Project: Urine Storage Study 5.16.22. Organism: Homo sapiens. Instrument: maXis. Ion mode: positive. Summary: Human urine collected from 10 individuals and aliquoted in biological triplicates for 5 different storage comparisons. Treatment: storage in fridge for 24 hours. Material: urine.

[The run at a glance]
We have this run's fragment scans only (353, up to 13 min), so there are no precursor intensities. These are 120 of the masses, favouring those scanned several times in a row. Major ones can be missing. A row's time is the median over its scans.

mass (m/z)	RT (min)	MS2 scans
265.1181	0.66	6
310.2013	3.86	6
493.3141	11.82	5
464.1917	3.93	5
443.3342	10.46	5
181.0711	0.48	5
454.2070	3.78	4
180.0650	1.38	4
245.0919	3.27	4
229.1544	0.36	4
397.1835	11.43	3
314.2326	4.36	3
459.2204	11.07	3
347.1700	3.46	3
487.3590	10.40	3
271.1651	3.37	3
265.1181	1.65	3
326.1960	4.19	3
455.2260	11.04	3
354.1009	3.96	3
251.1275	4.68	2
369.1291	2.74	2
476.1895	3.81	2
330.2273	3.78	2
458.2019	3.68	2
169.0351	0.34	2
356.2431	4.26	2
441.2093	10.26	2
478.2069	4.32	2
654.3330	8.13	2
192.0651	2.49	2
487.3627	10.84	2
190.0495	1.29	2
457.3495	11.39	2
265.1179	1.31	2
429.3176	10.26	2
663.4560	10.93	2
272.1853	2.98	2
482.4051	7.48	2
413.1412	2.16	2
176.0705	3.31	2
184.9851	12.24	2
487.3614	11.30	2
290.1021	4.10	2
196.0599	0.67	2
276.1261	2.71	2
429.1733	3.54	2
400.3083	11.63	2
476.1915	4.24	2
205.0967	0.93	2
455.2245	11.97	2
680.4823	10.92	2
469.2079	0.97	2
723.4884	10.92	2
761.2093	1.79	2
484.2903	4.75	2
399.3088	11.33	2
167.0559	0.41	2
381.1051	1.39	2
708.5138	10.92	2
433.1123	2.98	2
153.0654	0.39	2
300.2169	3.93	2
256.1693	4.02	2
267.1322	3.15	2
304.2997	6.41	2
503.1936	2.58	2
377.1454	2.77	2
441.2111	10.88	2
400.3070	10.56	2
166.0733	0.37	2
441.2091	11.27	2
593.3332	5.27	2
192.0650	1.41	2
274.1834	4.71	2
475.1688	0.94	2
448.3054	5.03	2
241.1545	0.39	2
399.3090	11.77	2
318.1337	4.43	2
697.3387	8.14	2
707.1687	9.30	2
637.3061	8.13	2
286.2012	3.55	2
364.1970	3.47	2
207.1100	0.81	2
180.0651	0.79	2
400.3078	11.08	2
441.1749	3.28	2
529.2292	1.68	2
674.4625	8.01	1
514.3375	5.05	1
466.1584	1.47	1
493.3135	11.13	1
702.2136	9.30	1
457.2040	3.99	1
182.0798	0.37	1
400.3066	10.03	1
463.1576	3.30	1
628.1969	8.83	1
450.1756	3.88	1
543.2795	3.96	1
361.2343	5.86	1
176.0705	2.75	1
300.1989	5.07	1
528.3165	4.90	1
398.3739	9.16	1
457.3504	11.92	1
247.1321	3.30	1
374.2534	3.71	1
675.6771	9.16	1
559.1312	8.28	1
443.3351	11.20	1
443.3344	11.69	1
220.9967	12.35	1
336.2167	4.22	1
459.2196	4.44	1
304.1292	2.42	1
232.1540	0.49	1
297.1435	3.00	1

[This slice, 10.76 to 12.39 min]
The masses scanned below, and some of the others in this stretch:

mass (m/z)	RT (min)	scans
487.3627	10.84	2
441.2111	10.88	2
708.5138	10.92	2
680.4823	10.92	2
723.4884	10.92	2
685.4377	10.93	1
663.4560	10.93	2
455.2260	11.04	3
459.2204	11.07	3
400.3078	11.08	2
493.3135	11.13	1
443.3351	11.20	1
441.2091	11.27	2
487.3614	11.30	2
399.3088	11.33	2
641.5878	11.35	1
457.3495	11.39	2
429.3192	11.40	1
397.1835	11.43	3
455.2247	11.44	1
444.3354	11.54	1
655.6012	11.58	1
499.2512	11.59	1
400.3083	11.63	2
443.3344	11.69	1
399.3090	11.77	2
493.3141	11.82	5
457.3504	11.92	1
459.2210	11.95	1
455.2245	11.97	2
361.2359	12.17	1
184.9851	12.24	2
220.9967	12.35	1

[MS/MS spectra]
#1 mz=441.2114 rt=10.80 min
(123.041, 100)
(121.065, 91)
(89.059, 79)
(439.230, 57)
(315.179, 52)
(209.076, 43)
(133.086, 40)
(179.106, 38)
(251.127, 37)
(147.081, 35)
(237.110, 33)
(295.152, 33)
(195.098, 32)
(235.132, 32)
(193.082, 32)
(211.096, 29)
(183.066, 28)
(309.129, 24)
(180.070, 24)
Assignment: Precursor loses C6H10O4 to 295.152. Fragments with one fitting formula: 133.086 C6H13O3+, 121.065 C8H9O+, 89.059 C4H9O2+. Formula: undetermined. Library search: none.

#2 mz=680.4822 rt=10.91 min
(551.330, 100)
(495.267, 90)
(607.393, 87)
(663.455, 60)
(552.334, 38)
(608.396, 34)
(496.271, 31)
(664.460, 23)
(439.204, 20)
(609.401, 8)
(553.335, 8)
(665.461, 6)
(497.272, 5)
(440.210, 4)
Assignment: Likely Tris(2,4-di-tert-butylphenyl)phosphate, CC(C)(C)c1ccc(OP(=O)(Oc2ccc(C(C)(C)C)cc2C(C)(C)C)Oc2ccc(C(C)(C)C)cc2C(C)(C)C)c(C(C)(C)C)c1 (C42H63O4P, [M+NH4]+).
Peak assignments: 439.204 C26H32O4P+; 495.267 C30H40O4P+; 551.330 C34H48O4P+; 607.393 C38H56O4P+ (C4H11N lost); 663.455 C42H64O4P+ (NH3 lost)
Possible structures for C42H63O4P [M+NH4]+ (probability): Tris(2,4-di-tert-butylphenyl)phosphate, CC(C)(C)c1ccc(OP(=O)(Oc2ccc(C(C)(C)C)cc2C(C)(C)C)Oc2ccc(C(C)(C)C)cc2C(C)(C)C)c(C(C)(C)C)c1 (80%); something else (20%)

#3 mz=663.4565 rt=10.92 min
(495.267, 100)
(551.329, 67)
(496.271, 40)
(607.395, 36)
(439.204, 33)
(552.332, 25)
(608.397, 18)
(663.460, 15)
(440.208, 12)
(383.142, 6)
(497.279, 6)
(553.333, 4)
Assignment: Comes out with scan 2, and the two masses fit one molecule, C42H63O4P, as [M+NH4]+ there and [M+H]+ here. C42H63O4P, seen as [M+H]+. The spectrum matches Tris(2,4-di-tert-butylphenyl)phosphate, CC(C)(C)c1ccc(OP(=O)(Oc2ccc(C(C)(C)C)cc2C(C)(C)C)Oc2ccc(C(C)(C)C)cc2C(C)(C)C)c(C(C)(C)C)c1 (MSI level 2).
Peak assignments: 383.142 C22H24O4P+; 439.204 C26H32O4P+; 495.267 C30H40O4P+; 497.279 C30H42O4P+; 551.329 C34H48O4P+

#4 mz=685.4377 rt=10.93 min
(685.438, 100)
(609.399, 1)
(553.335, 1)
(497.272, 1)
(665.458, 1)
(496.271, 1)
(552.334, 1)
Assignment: Comes out with scan 2, and the two masses fit one molecule, C42H63O4P, as [M+NH4]+ there and [M+Na]+ here. That would make the ion C42H63NaO4P+.

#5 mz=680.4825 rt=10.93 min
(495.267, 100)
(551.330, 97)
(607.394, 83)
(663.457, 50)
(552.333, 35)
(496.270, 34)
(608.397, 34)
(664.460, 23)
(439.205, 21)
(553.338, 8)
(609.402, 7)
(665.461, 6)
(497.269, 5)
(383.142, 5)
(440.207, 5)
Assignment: Likely Tris(2,4-di-tert-butylphenyl)phosphate, CC(C)(C)c1ccc(OP(=O)(Oc2ccc(C(C)(C)C)cc2C(C)(C)C)Oc2ccc(C(C)(C)C)cc2C(C)(C)C)c(C(C)(C)C)c1 (C42H63O4P, [M+NH4]+).
Peak assignments: 383.142 C22H24O4P+; 439.205 C26H32O4P+; 495.267 C30H40O4P+; 551.330 C34H48O4P+
Possible structures for C42H63O4P [M+NH4]+ (probability): Tris(2,4-di-tert-butylphenyl)phosphate, CC(C)(C)c1ccc(OP(=O)(Oc2ccc(C(C)(C)C)cc2C(C)(C)C)Oc2ccc(C(C)(C)C)cc2C(C)(C)C)c(C(C)(C)C)c1 (80%); something else (20%)

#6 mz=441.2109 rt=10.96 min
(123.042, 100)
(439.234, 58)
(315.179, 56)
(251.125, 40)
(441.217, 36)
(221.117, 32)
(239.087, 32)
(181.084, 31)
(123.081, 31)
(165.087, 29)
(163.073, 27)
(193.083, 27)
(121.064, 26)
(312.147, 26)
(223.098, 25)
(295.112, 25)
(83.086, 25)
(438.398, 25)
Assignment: Fragments with one fitting formula: 123.081 C8H11O+, 83.086 C6H11+. Formula: undetermined. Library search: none.

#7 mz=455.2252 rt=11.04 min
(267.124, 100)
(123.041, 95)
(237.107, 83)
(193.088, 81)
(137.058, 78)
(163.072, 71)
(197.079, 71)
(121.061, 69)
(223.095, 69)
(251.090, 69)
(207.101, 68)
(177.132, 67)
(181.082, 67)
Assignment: Ion formula probably C23H31N6O2S+. A better scan would help confirm this.
Peak assignments: 137.058 C8H9O2+; 163.072 C6H7N6+; 181.082 C6H9N6O+; 237.107 C9H13N6O2+; 251.090 C14H11N4O+; 267.124 C15H15N4O+

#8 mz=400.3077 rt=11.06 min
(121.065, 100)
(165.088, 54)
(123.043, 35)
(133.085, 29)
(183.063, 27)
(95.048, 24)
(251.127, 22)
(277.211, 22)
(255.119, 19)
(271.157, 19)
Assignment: Ion C22H42NO5+, likely [M+NH4]+ of C22H38O5; structure open. A better scan would help confirm this.
Peak assignments: 95.048 C6H7O+; 121.065 C8H9O+; 123.043 C7H7O2+; 183.063 C9H11O4+
Possible structures for C22H38O5 [M+NH4]+ (probability): Triton X-45(n=4), CC(C)(C)CC(C)(C)c1ccc(OCCOCCOCCOCCO)cc1 (26%); something else (74%)

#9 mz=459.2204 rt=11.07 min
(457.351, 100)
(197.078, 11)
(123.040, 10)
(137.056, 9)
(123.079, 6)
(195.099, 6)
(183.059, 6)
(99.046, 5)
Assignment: Likely magnesium adduct ion: MgC16H38N3O8Cl+. A better scan would help confirm this.

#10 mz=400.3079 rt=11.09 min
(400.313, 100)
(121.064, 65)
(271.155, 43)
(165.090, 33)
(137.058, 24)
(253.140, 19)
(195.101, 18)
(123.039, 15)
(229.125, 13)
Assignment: Ion formula probably C22H42NO5+. A better scan would help confirm this.
Peak assignments: 121.064 C8H9O+; 165.090 C10H13O2+; 195.101 C11H15O3+
Possible structures for C22H38O5 [M+NH4]+ (probability): Triton X-45(n=4), CC(C)(C)CC(C)(C)c1ccc(OCCOCCOCCOCCO)cc1 (26%); something else (74%)

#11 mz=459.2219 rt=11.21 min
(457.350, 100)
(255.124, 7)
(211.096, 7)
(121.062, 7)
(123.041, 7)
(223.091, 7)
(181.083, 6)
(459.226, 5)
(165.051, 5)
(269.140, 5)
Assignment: Likely magnesium adduct ion: MgC16H38N3O8Cl+. A better scan would help confirm this.

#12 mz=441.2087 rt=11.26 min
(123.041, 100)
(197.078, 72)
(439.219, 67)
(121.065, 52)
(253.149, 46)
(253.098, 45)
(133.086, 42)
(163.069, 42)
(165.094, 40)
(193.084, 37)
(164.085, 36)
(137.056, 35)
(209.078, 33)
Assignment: Ion C20H34NaO9+, likely [M+Na]+ of C20H34O9; structure open. A better scan would help confirm this.
Peak assignments: 121.065 C8H9O+; 123.041 C5H8NaO2+; 133.086 C6H13O3+; 137.056 C6H10NaO2+; 197.078 C8H14NaO4+; 209.078 C9H14NaO4+

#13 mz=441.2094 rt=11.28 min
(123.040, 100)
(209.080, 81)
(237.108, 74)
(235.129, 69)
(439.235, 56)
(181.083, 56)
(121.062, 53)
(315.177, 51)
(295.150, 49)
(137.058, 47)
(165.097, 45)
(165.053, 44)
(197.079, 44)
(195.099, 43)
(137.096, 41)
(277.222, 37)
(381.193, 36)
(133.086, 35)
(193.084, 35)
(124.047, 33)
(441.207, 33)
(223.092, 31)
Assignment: Ion C20H34NaO9+, likely [M+Na]+ of C20H34O9; structure open. A better scan would help confirm this.
Peak assignments: 121.062 C6H10NaO+; 123.040 C5H8NaO2+; 133.086 C6H13O3+; 137.058 C8H9O2+; 137.096 C9H13O+; 165.053 C7H10NaO3+; 181.083 C8H14NaO3+; 193.084 C11H13O3+; 195.099 C9H16NaO3+; 209.080 C11H13O4+; 235.129 C12H20NaO3+; 237.108 C11H18NaO4+; 295.150 C14H24NaO5+; 315.177 C14H28NaO6+; 441.207 C20H34NaO9+ (precursor)

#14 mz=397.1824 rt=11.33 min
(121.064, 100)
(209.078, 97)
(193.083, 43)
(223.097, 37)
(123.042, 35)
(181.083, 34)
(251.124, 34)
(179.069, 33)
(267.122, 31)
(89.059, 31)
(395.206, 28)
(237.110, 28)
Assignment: Ion formula probably C18H30NaO8+. A better scan would help confirm this.
Peak assignments: 89.059 C4H9O2+; 121.064 C8H9O+; 123.042 C5H8NaO2+; 179.069 C10H11O3+; 181.083 C8H14NaO3+; 193.083 C9H14NaO3+; 209.078 C9H14NaO4+; 223.097 C12H15O4+; 251.124 C12H20NaO4+; 267.122 C14H19O5+
Possible structures for C18H30O8 [M+Na]+ (probability): tetraethyl hexane-1,1,6,6-tetracarboxylate, CCOC(=O)C(CCCCC(C(=O)OCC)C(=O)OCC)C(=O)OCC (27%); something else (73%)

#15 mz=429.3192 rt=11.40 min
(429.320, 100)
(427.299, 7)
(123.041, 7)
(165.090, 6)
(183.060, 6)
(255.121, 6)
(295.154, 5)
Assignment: Ion formula probably C24H45O6+. A better scan would help confirm this.

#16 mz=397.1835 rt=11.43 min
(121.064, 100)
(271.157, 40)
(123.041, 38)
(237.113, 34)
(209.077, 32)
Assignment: Ion formula probably C18H30NaO8+. A better scan would help confirm this.
Peak assignments: 121.064 C8H9O+; 123.041 C5H8NaO2+; 209.077 C9H14NaO4+; 237.113 C13H17O4+
Possible structures for C18H30O8 [M+Na]+ (probability): tetraethyl hexane-1,1,6,6-tetracarboxylate, CCOC(=O)C(CCCCC(C(=O)OCC)C(=O)OCC)C(=O)OCC (23%); something else (77%)

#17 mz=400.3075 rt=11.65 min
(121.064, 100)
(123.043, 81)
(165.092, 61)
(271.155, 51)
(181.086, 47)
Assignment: [M+NH4]+ of C22H38O5; best candidate, uncertain: Triton X-45(n=4), CC(C)(C)CC(C)(C)c1ccc(OCCOCCOCCOCCO)cc1. A better scan would help confirm this.
Peak assignments: 121.064 C8H9O+; 123.043 C7H7O2+; 181.086 C10H13O3+; 271.155 C14H23O5+
Possible structures for C22H38O5 [M+NH4]+ (probability): Triton X-45(n=4), CC(C)(C)CC(C)(C)c1ccc(OCCOCCOCCOCCO)cc1 (54%); something else (46%)

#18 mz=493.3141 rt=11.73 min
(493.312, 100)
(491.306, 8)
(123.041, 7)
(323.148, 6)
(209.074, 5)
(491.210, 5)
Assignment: Ion formula probably C26H46NaO7+. A better scan would help confirm this.

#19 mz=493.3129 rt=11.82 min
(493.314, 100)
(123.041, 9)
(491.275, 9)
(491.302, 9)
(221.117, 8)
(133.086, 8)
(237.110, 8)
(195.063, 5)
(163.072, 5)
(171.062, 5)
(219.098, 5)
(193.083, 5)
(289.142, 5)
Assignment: Ion formula probably C26H46NaO7+. A better scan would help confirm this.
Peak assignments: 123.041 C5H8NaO2+; 163.072 C8H12NaO2+; 171.062 C6H12NaO4+; 193.083 C9H14NaO3+; 195.063 C8H12NaO4+; 219.098 C11H16NaO3+; 221.117 C13H17O3+; 289.142 C15H22NaO4+; 493.314 C26H46NaO7+ (precursor)

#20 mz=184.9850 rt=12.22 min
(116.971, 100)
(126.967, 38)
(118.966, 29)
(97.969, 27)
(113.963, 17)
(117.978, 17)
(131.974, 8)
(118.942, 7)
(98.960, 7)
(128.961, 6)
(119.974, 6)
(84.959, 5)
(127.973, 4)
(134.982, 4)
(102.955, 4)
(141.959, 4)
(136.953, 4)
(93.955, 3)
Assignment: Likely inorganic or metal-containing ion.

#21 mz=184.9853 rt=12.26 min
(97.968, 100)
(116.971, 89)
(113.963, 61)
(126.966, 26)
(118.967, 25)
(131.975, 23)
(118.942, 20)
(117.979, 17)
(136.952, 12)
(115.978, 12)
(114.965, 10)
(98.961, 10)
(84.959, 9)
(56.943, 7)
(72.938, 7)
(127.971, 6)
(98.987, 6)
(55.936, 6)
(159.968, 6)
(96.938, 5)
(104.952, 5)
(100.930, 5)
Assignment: Likely inorganic or metal-containing ion.

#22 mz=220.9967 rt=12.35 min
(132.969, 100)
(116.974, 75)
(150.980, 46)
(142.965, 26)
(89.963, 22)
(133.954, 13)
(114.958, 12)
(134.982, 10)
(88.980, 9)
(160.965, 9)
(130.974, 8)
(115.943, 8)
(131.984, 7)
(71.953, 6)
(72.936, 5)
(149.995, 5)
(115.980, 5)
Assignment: Likely inorganic or metal-containing ion.

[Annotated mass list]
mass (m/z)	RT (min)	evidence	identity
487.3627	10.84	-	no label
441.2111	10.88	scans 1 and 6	no label
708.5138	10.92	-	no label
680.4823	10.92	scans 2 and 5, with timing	probably [M+NH4]+ of the molecule that gives 663.4560 (putatively Tris(2,4-di-tert-butylphenyl)phosphate), usually a lab contaminant
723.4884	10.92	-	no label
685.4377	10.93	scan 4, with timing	probably [M+Na]+ of the molecule that gives 663.4560 (putatively Tris(2,4-di-tert-butylphenyl)phosphate), usually a lab contaminant
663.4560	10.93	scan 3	putatively Tris(2,4-di-tert-butylphenyl)phosphate, C42H63O4P [M+H]+, usually a lab contaminant
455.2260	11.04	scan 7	tentatively C23H31N6O2S+
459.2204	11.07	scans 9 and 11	probably a magnesium adduct ion
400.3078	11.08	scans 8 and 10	probably C22H38O5 [M+NH4]+
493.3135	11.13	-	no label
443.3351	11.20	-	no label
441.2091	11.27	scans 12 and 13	probably C20H34O9 [M+Na]+
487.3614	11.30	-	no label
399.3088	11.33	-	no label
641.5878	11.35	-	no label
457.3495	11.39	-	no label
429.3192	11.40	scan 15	tentatively C24H45O6+
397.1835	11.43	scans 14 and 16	tentatively C18H30NaO8+
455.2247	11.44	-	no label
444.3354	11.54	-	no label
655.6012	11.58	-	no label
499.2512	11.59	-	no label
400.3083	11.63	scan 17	tentatively Triton X-45(n=4), C22H38O5 [M+NH4]+, usually a lab contaminant
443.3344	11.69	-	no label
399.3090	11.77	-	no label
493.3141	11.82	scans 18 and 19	tentatively C26H46NaO7+
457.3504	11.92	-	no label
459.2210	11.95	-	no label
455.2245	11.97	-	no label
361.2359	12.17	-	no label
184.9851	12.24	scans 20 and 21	probably an inorganic or metal-containing ion
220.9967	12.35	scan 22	probably an inorganic or metal-containing ion

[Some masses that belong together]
- At 10.93 min, 3 masses probably come from one molecule, putatively Tris(2,4-di-tert-butylphenyl)phosphate (C42H63O4P), usually a lab contaminant: 663.4560 [M+H]+, 685.4377 [M+Na]+ and 680.4823 [M+NH4]+.